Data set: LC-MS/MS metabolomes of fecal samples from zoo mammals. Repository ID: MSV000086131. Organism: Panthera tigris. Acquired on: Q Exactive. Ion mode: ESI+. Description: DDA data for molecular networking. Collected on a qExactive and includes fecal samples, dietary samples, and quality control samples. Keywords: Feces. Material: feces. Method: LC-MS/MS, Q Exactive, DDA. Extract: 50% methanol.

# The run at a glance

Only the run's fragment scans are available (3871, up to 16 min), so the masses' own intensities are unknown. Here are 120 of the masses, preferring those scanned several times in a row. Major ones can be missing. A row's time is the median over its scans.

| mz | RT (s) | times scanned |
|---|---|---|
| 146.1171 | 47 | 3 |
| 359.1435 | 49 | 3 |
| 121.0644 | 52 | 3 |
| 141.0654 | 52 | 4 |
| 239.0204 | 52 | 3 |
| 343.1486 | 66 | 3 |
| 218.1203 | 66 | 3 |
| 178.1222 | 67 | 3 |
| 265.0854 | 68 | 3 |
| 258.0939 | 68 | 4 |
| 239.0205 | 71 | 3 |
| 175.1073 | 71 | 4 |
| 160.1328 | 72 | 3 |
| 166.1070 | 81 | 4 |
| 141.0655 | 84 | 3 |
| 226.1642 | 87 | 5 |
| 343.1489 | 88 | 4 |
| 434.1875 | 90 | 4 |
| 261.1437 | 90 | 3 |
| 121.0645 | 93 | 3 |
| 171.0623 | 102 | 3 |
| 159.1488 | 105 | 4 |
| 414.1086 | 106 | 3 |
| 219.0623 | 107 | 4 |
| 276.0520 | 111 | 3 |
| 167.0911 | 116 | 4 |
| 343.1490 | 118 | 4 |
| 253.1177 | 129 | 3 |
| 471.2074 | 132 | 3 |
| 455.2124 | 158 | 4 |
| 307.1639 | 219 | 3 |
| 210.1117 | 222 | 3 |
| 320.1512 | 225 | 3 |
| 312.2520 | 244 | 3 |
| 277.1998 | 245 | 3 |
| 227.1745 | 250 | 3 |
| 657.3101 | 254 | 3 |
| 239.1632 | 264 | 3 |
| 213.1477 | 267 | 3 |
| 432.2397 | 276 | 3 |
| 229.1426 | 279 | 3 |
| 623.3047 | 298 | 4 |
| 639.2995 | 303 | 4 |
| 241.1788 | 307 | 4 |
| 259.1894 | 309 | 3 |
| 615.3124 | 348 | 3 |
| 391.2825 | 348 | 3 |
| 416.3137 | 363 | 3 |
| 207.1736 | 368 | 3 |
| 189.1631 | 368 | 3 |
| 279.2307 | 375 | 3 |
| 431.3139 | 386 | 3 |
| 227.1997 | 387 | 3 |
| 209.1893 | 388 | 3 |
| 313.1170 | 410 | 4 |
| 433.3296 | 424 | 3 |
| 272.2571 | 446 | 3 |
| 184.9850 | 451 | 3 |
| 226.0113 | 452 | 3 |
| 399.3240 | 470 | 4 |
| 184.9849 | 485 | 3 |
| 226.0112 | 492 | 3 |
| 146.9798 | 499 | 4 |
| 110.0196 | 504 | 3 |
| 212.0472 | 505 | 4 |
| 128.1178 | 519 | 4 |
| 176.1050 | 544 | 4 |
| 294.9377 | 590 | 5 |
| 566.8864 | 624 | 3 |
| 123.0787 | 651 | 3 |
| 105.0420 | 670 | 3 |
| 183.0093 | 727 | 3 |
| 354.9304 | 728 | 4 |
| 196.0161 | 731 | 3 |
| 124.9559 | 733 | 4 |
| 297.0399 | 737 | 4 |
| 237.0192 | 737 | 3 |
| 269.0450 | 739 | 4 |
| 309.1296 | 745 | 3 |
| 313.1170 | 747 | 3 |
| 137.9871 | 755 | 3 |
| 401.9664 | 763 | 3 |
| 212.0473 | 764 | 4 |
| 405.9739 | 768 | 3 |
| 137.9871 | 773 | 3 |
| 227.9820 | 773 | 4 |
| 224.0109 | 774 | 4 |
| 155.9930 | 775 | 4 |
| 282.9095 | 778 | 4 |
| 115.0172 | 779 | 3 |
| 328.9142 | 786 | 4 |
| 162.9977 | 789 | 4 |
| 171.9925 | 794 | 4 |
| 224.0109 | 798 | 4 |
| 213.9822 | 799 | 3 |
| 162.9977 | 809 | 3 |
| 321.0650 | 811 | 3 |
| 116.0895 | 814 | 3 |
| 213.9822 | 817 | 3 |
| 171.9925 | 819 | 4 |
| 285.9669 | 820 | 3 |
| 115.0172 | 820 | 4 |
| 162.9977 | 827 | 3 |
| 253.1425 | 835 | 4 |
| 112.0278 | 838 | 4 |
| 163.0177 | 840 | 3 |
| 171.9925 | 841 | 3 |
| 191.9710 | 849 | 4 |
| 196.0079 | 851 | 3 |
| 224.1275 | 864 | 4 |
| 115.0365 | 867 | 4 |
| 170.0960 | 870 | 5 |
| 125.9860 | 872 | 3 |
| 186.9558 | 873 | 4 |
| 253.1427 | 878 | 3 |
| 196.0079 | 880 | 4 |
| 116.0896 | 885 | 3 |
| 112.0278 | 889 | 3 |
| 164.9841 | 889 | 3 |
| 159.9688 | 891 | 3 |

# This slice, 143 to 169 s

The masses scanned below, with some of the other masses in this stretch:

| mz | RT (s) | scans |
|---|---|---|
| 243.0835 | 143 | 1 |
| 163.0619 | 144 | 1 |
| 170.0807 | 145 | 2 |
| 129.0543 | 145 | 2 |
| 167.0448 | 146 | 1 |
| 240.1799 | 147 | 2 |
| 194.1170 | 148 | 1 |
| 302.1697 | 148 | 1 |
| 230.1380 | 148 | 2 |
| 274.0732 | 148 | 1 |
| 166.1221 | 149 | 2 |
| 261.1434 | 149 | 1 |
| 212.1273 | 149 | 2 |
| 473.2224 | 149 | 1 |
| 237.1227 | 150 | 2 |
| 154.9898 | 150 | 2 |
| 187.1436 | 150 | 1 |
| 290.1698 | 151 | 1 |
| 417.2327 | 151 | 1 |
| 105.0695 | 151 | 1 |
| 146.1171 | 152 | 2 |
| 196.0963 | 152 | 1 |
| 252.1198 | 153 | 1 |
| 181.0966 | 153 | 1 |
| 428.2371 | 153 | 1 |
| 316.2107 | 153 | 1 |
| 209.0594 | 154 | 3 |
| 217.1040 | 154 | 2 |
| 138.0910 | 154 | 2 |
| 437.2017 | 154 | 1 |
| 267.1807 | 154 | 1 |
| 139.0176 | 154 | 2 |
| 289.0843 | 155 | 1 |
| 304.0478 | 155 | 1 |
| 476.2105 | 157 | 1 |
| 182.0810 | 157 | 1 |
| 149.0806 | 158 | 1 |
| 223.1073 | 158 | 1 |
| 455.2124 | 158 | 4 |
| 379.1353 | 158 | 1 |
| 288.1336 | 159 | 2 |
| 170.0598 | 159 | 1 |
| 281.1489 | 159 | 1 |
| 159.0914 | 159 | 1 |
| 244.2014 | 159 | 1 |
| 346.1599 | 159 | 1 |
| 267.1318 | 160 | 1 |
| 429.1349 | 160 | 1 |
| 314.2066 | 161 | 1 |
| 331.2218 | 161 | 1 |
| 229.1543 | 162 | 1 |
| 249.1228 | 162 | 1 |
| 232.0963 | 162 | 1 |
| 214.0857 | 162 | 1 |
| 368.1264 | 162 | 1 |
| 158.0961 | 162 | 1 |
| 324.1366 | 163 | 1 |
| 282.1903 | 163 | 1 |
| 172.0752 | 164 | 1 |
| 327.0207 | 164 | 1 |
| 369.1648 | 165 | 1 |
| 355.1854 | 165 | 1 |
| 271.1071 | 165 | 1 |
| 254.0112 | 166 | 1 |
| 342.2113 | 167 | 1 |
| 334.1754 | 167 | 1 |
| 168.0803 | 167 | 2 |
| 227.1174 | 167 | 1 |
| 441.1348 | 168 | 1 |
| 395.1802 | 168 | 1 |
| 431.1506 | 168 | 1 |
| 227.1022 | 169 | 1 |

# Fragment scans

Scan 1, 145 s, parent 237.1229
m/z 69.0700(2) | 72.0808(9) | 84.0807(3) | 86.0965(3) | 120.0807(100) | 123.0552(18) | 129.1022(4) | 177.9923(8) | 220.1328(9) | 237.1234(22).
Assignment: Ion C12H17N2O3+, likely [M+H]+ of C12H16N2O3; structure open. Confidence 0.94.
Peak formulas, by exact mass:
- 237.1234: C12H17N2O3+ (precursor)
- 123.0552: C6H7N2O+
- 120.0807: C8H10N+
- 72.0808: C4H10N+

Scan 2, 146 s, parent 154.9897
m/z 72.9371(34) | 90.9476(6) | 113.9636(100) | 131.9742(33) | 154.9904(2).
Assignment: Likely inorganic or metal-containing ion. Confidence 0.80.

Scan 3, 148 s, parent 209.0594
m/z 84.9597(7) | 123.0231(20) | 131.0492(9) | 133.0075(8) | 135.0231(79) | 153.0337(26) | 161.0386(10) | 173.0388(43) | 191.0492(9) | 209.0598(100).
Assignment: Mass differences fit H2O to 191.0492, 2 H2O to 173.0388. Tentative formulas, best first: C14H9O2+, score 0.78.

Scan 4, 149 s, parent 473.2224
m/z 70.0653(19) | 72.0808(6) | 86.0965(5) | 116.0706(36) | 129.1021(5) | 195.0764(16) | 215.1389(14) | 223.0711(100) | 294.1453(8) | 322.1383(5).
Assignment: Ion C20H33N4O9+, likely [M+H]+ of C20H32N4O9; structure open. This scan alone may not settle the call. Confidence 0.92.
Peak formulas, by exact mass:
- 294.1453: C14H20N3O4+
- 223.0711: C10H11N2O4+
- 215.1389: C10H19N2O3+
- 195.0764: C9H11N2O3+
- 129.1021: C6H13N2O+
- 116.0706: C5H10NO2+
- 86.0965: C5H12N+
- 72.0808: C4H10N+
- 70.0653: C4H8N+
Ranked candidates for C20H32N4O9 [M+H]+:
- CCC(C)C(N)C(=O)N1CCCC1C(=O)NC(CC(=O)O)C(=O)NC(CCC(=O)O)C(=O)O (in silico) 8%
- CC(C)CC(N)C(=O)N1CCCC1C(=O)NC(CC(=O)O)C(=O)NC(CCC(=O)O)C(=O)O (in silico) 7%
- other 85%

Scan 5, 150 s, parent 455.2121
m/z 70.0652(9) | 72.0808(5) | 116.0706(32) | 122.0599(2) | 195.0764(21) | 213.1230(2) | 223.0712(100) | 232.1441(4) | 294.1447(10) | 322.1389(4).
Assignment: Tentative composition C20H31N4O8+. This ion alone may not settle the call. Confidence 0.82.
Peak formulas, by exact mass:
- 322.1389: C15H20N3O5+
- 294.1447: C14H20N3O4+
- 223.0712: C10H11N2O4+
- 195.0764: C9H11N2O3+
- 116.0706: C5H10NO2+
- 72.0808: C4H10N+
- 70.0652: C4H8N+

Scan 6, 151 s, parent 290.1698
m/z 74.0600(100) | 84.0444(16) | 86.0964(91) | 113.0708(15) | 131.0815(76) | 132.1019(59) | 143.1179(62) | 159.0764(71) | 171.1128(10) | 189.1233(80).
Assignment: Ion formula C12H24N3O5+; adduct and structure open. Confidence 1.00.
Peak formulas, by exact mass:
- 189.1233: C8H17N2O3+
- 171.1128: C8H15N2O2+
- 159.0764: C6H11N2O3+
- 143.1179: C7H15N2O+
- 132.1019: C6H14NO2+
- 131.0815: C5H11N2O2+
- 113.0708: C5H9N2O+
- 86.0964: C5H12N+
- 84.0444: C4H6NO+
- 74.0600: C3H8NO+

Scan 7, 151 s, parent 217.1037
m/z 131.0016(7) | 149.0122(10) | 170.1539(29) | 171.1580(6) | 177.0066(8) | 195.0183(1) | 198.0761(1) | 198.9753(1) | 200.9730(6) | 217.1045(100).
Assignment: Ion formula C8H18NaO5+; adduct and structure open. This ion alone may not settle the call.

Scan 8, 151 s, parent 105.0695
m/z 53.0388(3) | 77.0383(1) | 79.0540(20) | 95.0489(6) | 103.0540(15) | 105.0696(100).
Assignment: Ion formula C8H9+; adduct and structure open. Confidence 1.00.
Peak formulas, by exact mass:
- 105.0696: C8H9+ (precursor)
- 79.0540: C6H7+ (loss of C2H2)
- 53.0388: C4H5+ (loss of C4H4)

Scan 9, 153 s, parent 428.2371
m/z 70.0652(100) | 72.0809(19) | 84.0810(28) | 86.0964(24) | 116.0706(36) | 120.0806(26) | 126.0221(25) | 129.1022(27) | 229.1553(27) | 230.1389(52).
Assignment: Tentative formulas, best first: C20H34N3O7+, score 0.62. Top candidate: [M+H]+ of C20H33N3O7. If C20H34N3O7+: assigned ions: 230.1389 C11H20NO4+, 229.1553 C11H21N2O3+, 129.1022 C6H13N2O+, 120.0806 C8H10N+, 116.0706 C5H10NO2+, 86.0964 C5H12N+, 84.0810 C5H10N+, 72.0809 C4H10N+, 70.0652 C4H8N+.

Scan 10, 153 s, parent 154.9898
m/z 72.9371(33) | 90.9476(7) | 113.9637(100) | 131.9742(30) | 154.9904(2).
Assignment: Likely inorganic or metal-containing ion. Confidence 0.80.

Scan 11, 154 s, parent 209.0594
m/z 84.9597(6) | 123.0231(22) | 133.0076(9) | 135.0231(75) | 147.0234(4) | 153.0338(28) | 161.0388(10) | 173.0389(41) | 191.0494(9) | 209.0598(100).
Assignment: Tentative composition C14H9O2+. This scan alone may not settle the call. Confidence 0.62.

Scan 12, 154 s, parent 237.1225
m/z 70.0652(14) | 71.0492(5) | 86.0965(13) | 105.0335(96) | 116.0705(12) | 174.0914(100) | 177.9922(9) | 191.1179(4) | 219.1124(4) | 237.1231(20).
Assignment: Tentatively n5-benzoylornithine, NC(CCCNC(=O)c1ccccc1)C(=O)O (C12H16N2O3, [M+H]+). Confidence 0.64.
Peak formulas, by exact mass:
- 237.1231: C12H17N2O3+ (precursor)
- 174.0914: C11H12NO+ (loss of CH5NO2)
- 116.0705: C5H10NO2+
- 105.0335: C7H5O+
- 86.0965: C5H12N+
- 71.0492: C4H7O+
- 70.0652: C4H8N+
Ranked candidates for C12H16N2O3 [M+H]+:
- n5-benzoylornithine, NC(CCCNC(=O)c1ccccc1)C(=O)O 64%
- 5-amino-2-benzamidopentanoic acid, NCCCC(NC(=O)c1ccccc1)C(=O)O 7%
- other 29%

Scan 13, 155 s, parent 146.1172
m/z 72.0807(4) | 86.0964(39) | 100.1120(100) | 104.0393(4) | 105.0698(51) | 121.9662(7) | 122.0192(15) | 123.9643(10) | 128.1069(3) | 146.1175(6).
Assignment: Ion formula C7H16NO2+; adduct and structure open. Confidence 1.00.
Peak formulas, by exact mass:
- 146.1175: C7H16NO2+ (precursor)
- 100.1120: C6H14N+ (loss of CH2O2)
- 86.0964: C5H12N+ (loss of C2H4O2)

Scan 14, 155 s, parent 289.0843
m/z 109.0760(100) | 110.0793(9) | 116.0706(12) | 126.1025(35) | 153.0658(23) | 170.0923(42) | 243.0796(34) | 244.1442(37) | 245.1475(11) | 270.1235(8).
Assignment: Mass differences fit CH2O2 to 243.0796. Fragments with one fitting formula: 153.0658 C7H9N2O2+, 116.0706 C5H10NO2+, 109.0760 C6H9N2+.

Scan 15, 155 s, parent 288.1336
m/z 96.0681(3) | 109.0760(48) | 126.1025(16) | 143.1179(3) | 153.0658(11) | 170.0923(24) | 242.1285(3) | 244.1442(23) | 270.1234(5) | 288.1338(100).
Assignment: Ion formula C15H18N3O3+; adduct and structure open. Confidence 1.00.
Peak formulas, by exact mass:
- 288.1338: C15H18N3O3+ (precursor)
- 270.1234: C15H16N3O2+ (loss of H2O)
- 244.1442: C14H18N3O+ (loss of CO2)
- 242.1285: C14H16N3O+ (loss of CH2O2)
- 170.0923: C7H12N3O2+
- 153.0658: C7H9N2O2+
- 126.1025: C6H12N3+
- 109.0760: C6H9N2+

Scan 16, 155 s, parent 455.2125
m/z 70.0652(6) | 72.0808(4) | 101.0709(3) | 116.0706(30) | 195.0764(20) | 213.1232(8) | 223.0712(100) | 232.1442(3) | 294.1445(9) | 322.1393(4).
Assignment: Fragments with one fitting formula: 116.0706 C5H10NO2+, 70.0652 C4H8N+. Tentative formulas, best first: C20H31N4O8+, score 0.23.

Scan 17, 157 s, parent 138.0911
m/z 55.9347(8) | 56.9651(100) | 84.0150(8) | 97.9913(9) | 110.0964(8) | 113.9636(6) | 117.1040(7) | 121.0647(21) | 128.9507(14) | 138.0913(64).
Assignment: Ion formula C8H12NO+; adduct and structure open. This scan alone may not settle the call. Some main peaks are unassigned, so the spectrum may be mixed.

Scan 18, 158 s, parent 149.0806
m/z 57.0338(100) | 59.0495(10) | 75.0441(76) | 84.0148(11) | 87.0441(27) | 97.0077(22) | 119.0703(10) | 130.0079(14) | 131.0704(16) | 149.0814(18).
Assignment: Ion formula C6H13O4+; adduct and structure open. Confidence 0.99.
Peak formulas, by exact mass:
- 149.0814: C6H13O4+ (precursor)
- 131.0704: C6H11O3+ (loss of H2O)
- 119.0703: C5H11O3+ (loss of CH2O)
- 87.0441: C4H7O2+ (loss of C2H6O2)
- 75.0441: C3H7O2+ (loss of C3H6O2)
- 59.0495: C3H7O+ (loss of C3H6O3)
- 57.0338: C3H5O+ (loss of C3H8O3)

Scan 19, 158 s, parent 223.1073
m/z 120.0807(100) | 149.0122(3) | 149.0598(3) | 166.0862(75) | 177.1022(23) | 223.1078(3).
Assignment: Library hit: Glycyl-L-phenylalanine; C11H14N2O3; [M+H]+; NCC(=O)NC(Cc1ccccc1)C(=O)O.
Peak formulas, by exact mass:
- 223.1078: C11H15N2O3+ (precursor)
- 177.1022: C10H13N2O+ (loss of CH2O2)
- 166.0862: C9H12NO2+ (loss of C2H3NO)
- 149.0598: C9H9O2+ (loss of C2H6N2O)
- 120.0807: C8H10N+ phenylalanine immonium

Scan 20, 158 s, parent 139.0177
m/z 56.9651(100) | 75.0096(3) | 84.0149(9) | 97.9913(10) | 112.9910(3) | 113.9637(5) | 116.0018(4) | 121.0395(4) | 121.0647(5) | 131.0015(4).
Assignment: Reads as calcium adduct ion (CaC4H7N2O+). Confidence 0.92.

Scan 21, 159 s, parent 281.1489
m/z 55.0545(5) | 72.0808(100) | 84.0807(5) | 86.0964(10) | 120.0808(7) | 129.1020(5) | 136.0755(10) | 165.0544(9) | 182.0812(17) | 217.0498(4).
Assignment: [M+H]+, C14H20N2O4, CC(C)C(N)C(=O)NC(Cc1ccc(O)cc1)C(=O)O, Val-Tyr [level 2].
Peak formulas, by exact mass:
- 182.0812: C9H12NO3+ (loss of C5H9NO)
- 165.0544: C9H9O3+
- 136.0755: C8H10NO+ tyrosine immonium
- 72.0808: C4H10N+ valine immonium
- 55.0545: C4H7+

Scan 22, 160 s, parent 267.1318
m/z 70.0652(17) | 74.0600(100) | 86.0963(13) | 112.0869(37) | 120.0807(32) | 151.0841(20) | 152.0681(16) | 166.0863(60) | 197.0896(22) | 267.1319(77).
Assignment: Fragments with one fitting formula: 112.0869 C5H10N3+, 86.0963 C5H12N+, 74.0600 C3H8NO+, 70.0652 C4H8N+. Commonly read as 70.0652 (proline immonium), though other structures fit.

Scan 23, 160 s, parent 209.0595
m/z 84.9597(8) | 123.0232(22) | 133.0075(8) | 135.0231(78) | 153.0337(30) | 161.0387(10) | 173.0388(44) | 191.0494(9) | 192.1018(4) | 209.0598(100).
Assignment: Tentative composition C14H9O2+. This scan alone may not settle the call. Confidence 0.54.

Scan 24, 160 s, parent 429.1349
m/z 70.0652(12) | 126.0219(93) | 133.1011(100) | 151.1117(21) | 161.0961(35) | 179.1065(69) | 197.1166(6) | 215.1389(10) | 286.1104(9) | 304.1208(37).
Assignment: Fragments with one fitting formula: 151.1117 C10H15O+, 133.1011 C10H13+, 70.0652 C4H8N+.

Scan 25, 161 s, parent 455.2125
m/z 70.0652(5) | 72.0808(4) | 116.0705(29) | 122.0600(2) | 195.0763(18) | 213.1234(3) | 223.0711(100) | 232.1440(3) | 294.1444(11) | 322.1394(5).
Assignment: Tentative composition C20H31N4O8+. This ion alone may not settle the call. Confidence 0.59.
Peak formulas, by exact mass:
- 322.1394: C15H20N3O5+
- 294.1444: C14H20N3O4+
- 223.0711: C10H11N2O4+
- 195.0763: C9H11N2O3+
- 116.0705: C5H10NO2+
- 72.0808: C4H10N+
- 70.0652: C4H8N+

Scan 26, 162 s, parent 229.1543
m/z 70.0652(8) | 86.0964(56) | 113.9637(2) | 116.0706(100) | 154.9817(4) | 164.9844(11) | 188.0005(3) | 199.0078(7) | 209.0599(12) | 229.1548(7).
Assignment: Ion C11H21N2O3+, likely [M+H]+ of C11H20N2O3; structure open. Confidence 0.99.
Peak formulas, by exact mass:
- 229.1548: C11H21N2O3+ (precursor)
- 116.0706: C5H10NO2+
- 86.0964: C5H12N+
- 70.0652: C4H8N+
Ranked candidates for C11H20N2O3 [M+H]+:
- Leucylproline, CC(C)CC(N)C(=O)N1CCCC1C(=O)O 18%
- H-Ile-Pro-OH, CCC(C)C(N)C(=O)N1CCCC1C(=O)O 12%
- other 70%

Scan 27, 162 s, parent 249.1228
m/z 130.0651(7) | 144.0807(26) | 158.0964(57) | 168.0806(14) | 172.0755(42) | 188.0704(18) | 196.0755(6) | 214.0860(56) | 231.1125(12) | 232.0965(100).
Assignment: Ion C13H17N2O3+, likely [M+H]+ of C13H16N2O3; structure open. Confidence 0.80.
Peak formulas, by exact mass:
- 232.0965: C13H14NO3+ (loss of NH3)
- 231.1125: C13H15N2O2+ (loss of H2O)
- 214.0860: C13H12NO2+ (loss of H2O + NH3)
- 196.0755: C13H10NO+ (loss of 2 H2O + NH3)
- 188.0704: C11H10NO2+ (loss of C2H7NO)
- 172.0755: C11H10NO+ (loss of C2H7NO2)
- 168.0806: C12H10N+
- 158.0964: C11H12N+ (loss of C2H5NO3)
- 144.0807: C10H10N+
- 130.0651: C9H8N+
Ranked candidates for C13H16N2O3 [M+H]+:
- 2-amino-3-[2-(2-hydroxyethyl)-1H-indol-3-yl]propanoic acid, NC(Cc1c(CCO)[nH]c2ccccc12)C(=O)O 19%
- NC(CC12OCCC1Nc1ccccc12)C(=O)O 3%
- NC(CC12CCOC1Nc1ccccc12)C(=O)O 3%
- other 75%

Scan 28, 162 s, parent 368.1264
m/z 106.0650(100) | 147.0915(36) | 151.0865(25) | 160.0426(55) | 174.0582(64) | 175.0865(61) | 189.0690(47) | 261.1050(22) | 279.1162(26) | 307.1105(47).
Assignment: [M+H]+ of C16H21N3O5S; a weak lead is CC1(C)SC(C(NC(=O)C(N)c2ccccc2)C(=O)O)NC1C(=O)O or something close to it. Confidence 0.60.
Peak formulas, by exact mass:
- 307.1105: C15H19N2O3S+ (loss of CH3NO2)
- 279.1162: C14H19N2O2S+ (loss of C2H3NO3)
- 261.1050: C14H17N2OS+
- 175.0865: C10H11N2O+
- 174.0582: C7H12NO2S+
- 160.0426: C6H10NO2S+
- 151.0865: C8H11N2O+
- 147.0915: C9H11N2+
- 106.0650: C7H8N+

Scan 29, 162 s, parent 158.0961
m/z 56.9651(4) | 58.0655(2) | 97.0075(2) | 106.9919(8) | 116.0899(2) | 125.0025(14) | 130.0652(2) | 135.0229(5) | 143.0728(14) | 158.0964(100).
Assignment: Tentative composition C11H12N+. The call may need more than this one scan.

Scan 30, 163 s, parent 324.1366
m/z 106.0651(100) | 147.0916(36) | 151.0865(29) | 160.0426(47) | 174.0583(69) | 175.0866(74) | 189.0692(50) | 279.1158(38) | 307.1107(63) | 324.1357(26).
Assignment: [M+H]+ of C15H21N3O3S, probably CC1(C)SC(CNC(=O)C(N)c2ccccc2)NC1C(=O)O. Confidence 0.71.
Peak formulas, by exact mass:
- 324.1357: C15H22N3O3S+ (precursor)
- 307.1107: C15H19N2O3S+ (loss of NH3)
- 279.1158: C14H19N2O2S+ (loss of CH3NO)
- 189.0692: C7H13N2O2S+
- 175.0866: C10H11N2O+
- 174.0583: C7H12NO2S+
- 160.0426: C6H10NO2S+
- 151.0865: C8H11N2O+
- 147.0916: C9H11N2+
- 106.0651: C7H8N+
Ranked candidates for C15H21N3O3S [M+H]+:
- CC1(C)SC(CNC(=O)C(N)c2ccccc2)NC1C(=O)O 71%
- other 29%

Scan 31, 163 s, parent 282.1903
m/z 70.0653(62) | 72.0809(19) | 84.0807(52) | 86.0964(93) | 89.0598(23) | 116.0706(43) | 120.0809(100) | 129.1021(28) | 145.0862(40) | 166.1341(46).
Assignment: Tentative composition C12H28NO6+. Confidence 0.55.
Peak formulas, by exact mass:
- 145.0862: C7H13O3+
- 120.0809: C8H10N+
- 116.0706: C5H10NO2+
- 89.0598: C4H9O2+
- 86.0964: C5H12N+
- 84.0807: C5H10N+
- 72.0809: C4H10N+
- 70.0653: C4H8N+

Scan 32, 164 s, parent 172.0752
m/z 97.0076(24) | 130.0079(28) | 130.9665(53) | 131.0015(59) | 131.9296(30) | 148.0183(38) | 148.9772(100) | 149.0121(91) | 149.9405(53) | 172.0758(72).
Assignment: Ion formula C11H10NO+; adduct and structure open. May be an in-source fragment. Some main peaks are unassigned, so the spectrum may be mixed.

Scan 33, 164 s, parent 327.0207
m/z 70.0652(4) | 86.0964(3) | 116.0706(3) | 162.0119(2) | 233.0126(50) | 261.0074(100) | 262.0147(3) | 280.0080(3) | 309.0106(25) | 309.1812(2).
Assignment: Tentatively Hirudonucleodisulfide b, CSc1c(C(O)CO)sc2nc3[nH]c(=O)[nH]c(=O)c3nc12 (C11H10N4O4S2, [M+H]+). Confidence 0.69. Class: Pteridines and derivatives.
Peak formulas, by exact mass:
- 309.0106: C11H9N4O3S2+ (loss of H2O)
- 233.0126: C9H5N4O2S+ (loss of C2H6O2S)
Ranked candidates for C11H10N4O4S2 [M+H]+:
- Hirudonucleodisulfide b, CSc1c(C(O)CO)sc2nc3[nH]c(=O)[nH]c(=O)c3nc12 69%
- other 31%

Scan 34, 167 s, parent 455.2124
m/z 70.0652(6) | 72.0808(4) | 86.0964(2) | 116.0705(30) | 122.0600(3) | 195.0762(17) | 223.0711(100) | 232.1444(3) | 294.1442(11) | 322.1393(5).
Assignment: Tentative composition C20H31N4O8+. This ion alone may not settle the call. Confidence 0.58.
Peak formulas, by exact mass:
- 322.1393: C15H20N3O5+
- 294.1442: C14H20N3O4+
- 223.0711: C10H11N2O4+
- 195.0762: C9H11N2O3+
- 116.0705: C5H10NO2+
- 72.0808: C4H10N+
- 70.0652: C4H8N+

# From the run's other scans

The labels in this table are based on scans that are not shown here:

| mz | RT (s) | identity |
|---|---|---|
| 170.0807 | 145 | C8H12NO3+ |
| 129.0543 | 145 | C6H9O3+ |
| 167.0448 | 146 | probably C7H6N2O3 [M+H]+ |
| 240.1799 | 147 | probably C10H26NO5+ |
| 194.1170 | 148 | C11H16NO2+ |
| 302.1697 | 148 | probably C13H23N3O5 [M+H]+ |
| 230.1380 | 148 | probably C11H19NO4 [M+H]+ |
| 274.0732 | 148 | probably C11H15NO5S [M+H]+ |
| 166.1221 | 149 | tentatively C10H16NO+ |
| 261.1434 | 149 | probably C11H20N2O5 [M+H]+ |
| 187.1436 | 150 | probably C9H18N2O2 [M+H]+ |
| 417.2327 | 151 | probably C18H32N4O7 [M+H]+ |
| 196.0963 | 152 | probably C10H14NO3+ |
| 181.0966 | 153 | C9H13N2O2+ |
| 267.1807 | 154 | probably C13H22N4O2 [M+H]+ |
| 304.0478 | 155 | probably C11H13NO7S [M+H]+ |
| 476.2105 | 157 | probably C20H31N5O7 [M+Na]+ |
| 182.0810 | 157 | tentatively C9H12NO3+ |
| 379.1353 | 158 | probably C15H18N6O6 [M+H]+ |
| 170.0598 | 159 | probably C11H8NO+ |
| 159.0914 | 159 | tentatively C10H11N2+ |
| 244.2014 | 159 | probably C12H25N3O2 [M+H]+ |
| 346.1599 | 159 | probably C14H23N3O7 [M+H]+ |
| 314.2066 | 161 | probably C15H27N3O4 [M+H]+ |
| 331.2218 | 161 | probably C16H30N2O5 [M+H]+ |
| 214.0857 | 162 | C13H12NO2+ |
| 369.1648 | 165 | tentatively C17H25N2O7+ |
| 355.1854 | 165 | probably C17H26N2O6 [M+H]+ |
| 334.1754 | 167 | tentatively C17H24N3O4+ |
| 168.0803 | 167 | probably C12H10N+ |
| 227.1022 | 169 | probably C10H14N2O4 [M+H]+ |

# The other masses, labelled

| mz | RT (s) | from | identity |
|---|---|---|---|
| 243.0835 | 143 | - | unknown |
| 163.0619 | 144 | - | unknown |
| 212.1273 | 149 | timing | probably [M+H-H2O]+ of the molecule that gives 230.1380 (C11H19NO4) |
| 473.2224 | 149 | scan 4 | probably C20H32N4O9 [M+H]+ |
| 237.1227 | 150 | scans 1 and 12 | tentatively n5-benzoylornithine, C12H16N2O3 [M+H]+ |
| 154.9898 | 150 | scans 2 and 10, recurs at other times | probably an inorganic or metal-containing ion (perhaps background, or a peak's tail) |
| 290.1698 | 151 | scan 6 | C12H24N3O5+ |
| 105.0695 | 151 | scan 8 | C8H9+ |
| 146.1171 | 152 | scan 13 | C7H16NO2+ |
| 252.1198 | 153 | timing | probably [M+Na]+ of the molecule that gives 230.1380 (C11H19NO4) |
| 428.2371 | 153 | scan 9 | unknown |
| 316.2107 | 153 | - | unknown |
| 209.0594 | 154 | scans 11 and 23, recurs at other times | tentatively C14H9O2+ (perhaps background, or a peak's tail) |
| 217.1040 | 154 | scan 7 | probably C8H18NaO5+ |
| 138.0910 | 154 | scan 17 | probably C8H12NO+ (the spectrum may be mixed) |
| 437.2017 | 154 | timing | probably [M+H-2H2O]+ of the molecule that gives 473.2224 (C20H32N4O9) |
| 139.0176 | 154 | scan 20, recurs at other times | probably a calcium adduct ion (perhaps background, or a peak's tail) |
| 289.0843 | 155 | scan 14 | unknown |
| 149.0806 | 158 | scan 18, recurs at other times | C6H13O4+ (perhaps background, or a peak's tail) |
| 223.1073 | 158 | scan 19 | putatively Glycyl-L-phenylalanine, C11H14N2O3 [M+H]+ |
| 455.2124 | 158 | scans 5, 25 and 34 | tentatively C20H31N4O8+ |
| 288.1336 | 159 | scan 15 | C15H18N3O3+ |
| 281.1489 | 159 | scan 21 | putatively Val-Tyr, C14H20N2O4 [M+H]+ |
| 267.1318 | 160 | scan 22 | unknown |
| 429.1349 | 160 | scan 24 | unknown |
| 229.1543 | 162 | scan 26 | probably C11H20N2O3 [M+H]+ |
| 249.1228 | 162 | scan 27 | probably C13H16N2O3 [M+H]+ |
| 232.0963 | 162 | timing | probably [M+H-NH3]+ of the molecule that gives 249.1228 (C13H16N2O3) |
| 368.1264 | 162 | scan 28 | tentatively CC1(C)SC(C(NC(=O)C(N)c2ccccc2)C(=O)O)NC1C(=O)O or an isomer, C16H21N3O5S [M+H]+ |
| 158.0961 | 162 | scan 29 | tentatively C11H12N+ |
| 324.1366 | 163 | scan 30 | likely CC1(C)SC(CNC(=O)C(N)c2ccccc2)NC1C(=O)O, C15H21N3O3S [M+H]+ |
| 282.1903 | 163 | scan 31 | tentatively C12H28NO6+ |
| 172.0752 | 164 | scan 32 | probably C11H10NO+ (the spectrum may be mixed) |
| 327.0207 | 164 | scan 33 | tentatively Hirudonucleodisulfide b, C11H10N4O4S2 [M+H]+ |
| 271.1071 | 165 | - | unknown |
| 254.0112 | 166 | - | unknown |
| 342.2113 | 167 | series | likely a PEG-type polymer or detergent, in a series with steps of C2H4O |
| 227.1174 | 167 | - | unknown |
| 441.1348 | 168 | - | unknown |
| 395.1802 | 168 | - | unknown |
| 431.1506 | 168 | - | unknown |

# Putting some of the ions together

- At 148 s, 3 masses probably come from one molecule, C11H19NO4: 230.1380 [M+H]+, 252.1198 [M+Na]+ and 212.1273 [M+H-H2O]+.
- At 149 s, 2 masses probably come from one molecule, C20H32N4O9: 473.2224 [M+H]+ and 437.2017 [M+H-2H2O]+.
- At 162 s, 2 masses probably come from one molecule, C13H16N2O3: 249.1228 [M+H]+ and 232.0963 [M+H-NH3]+.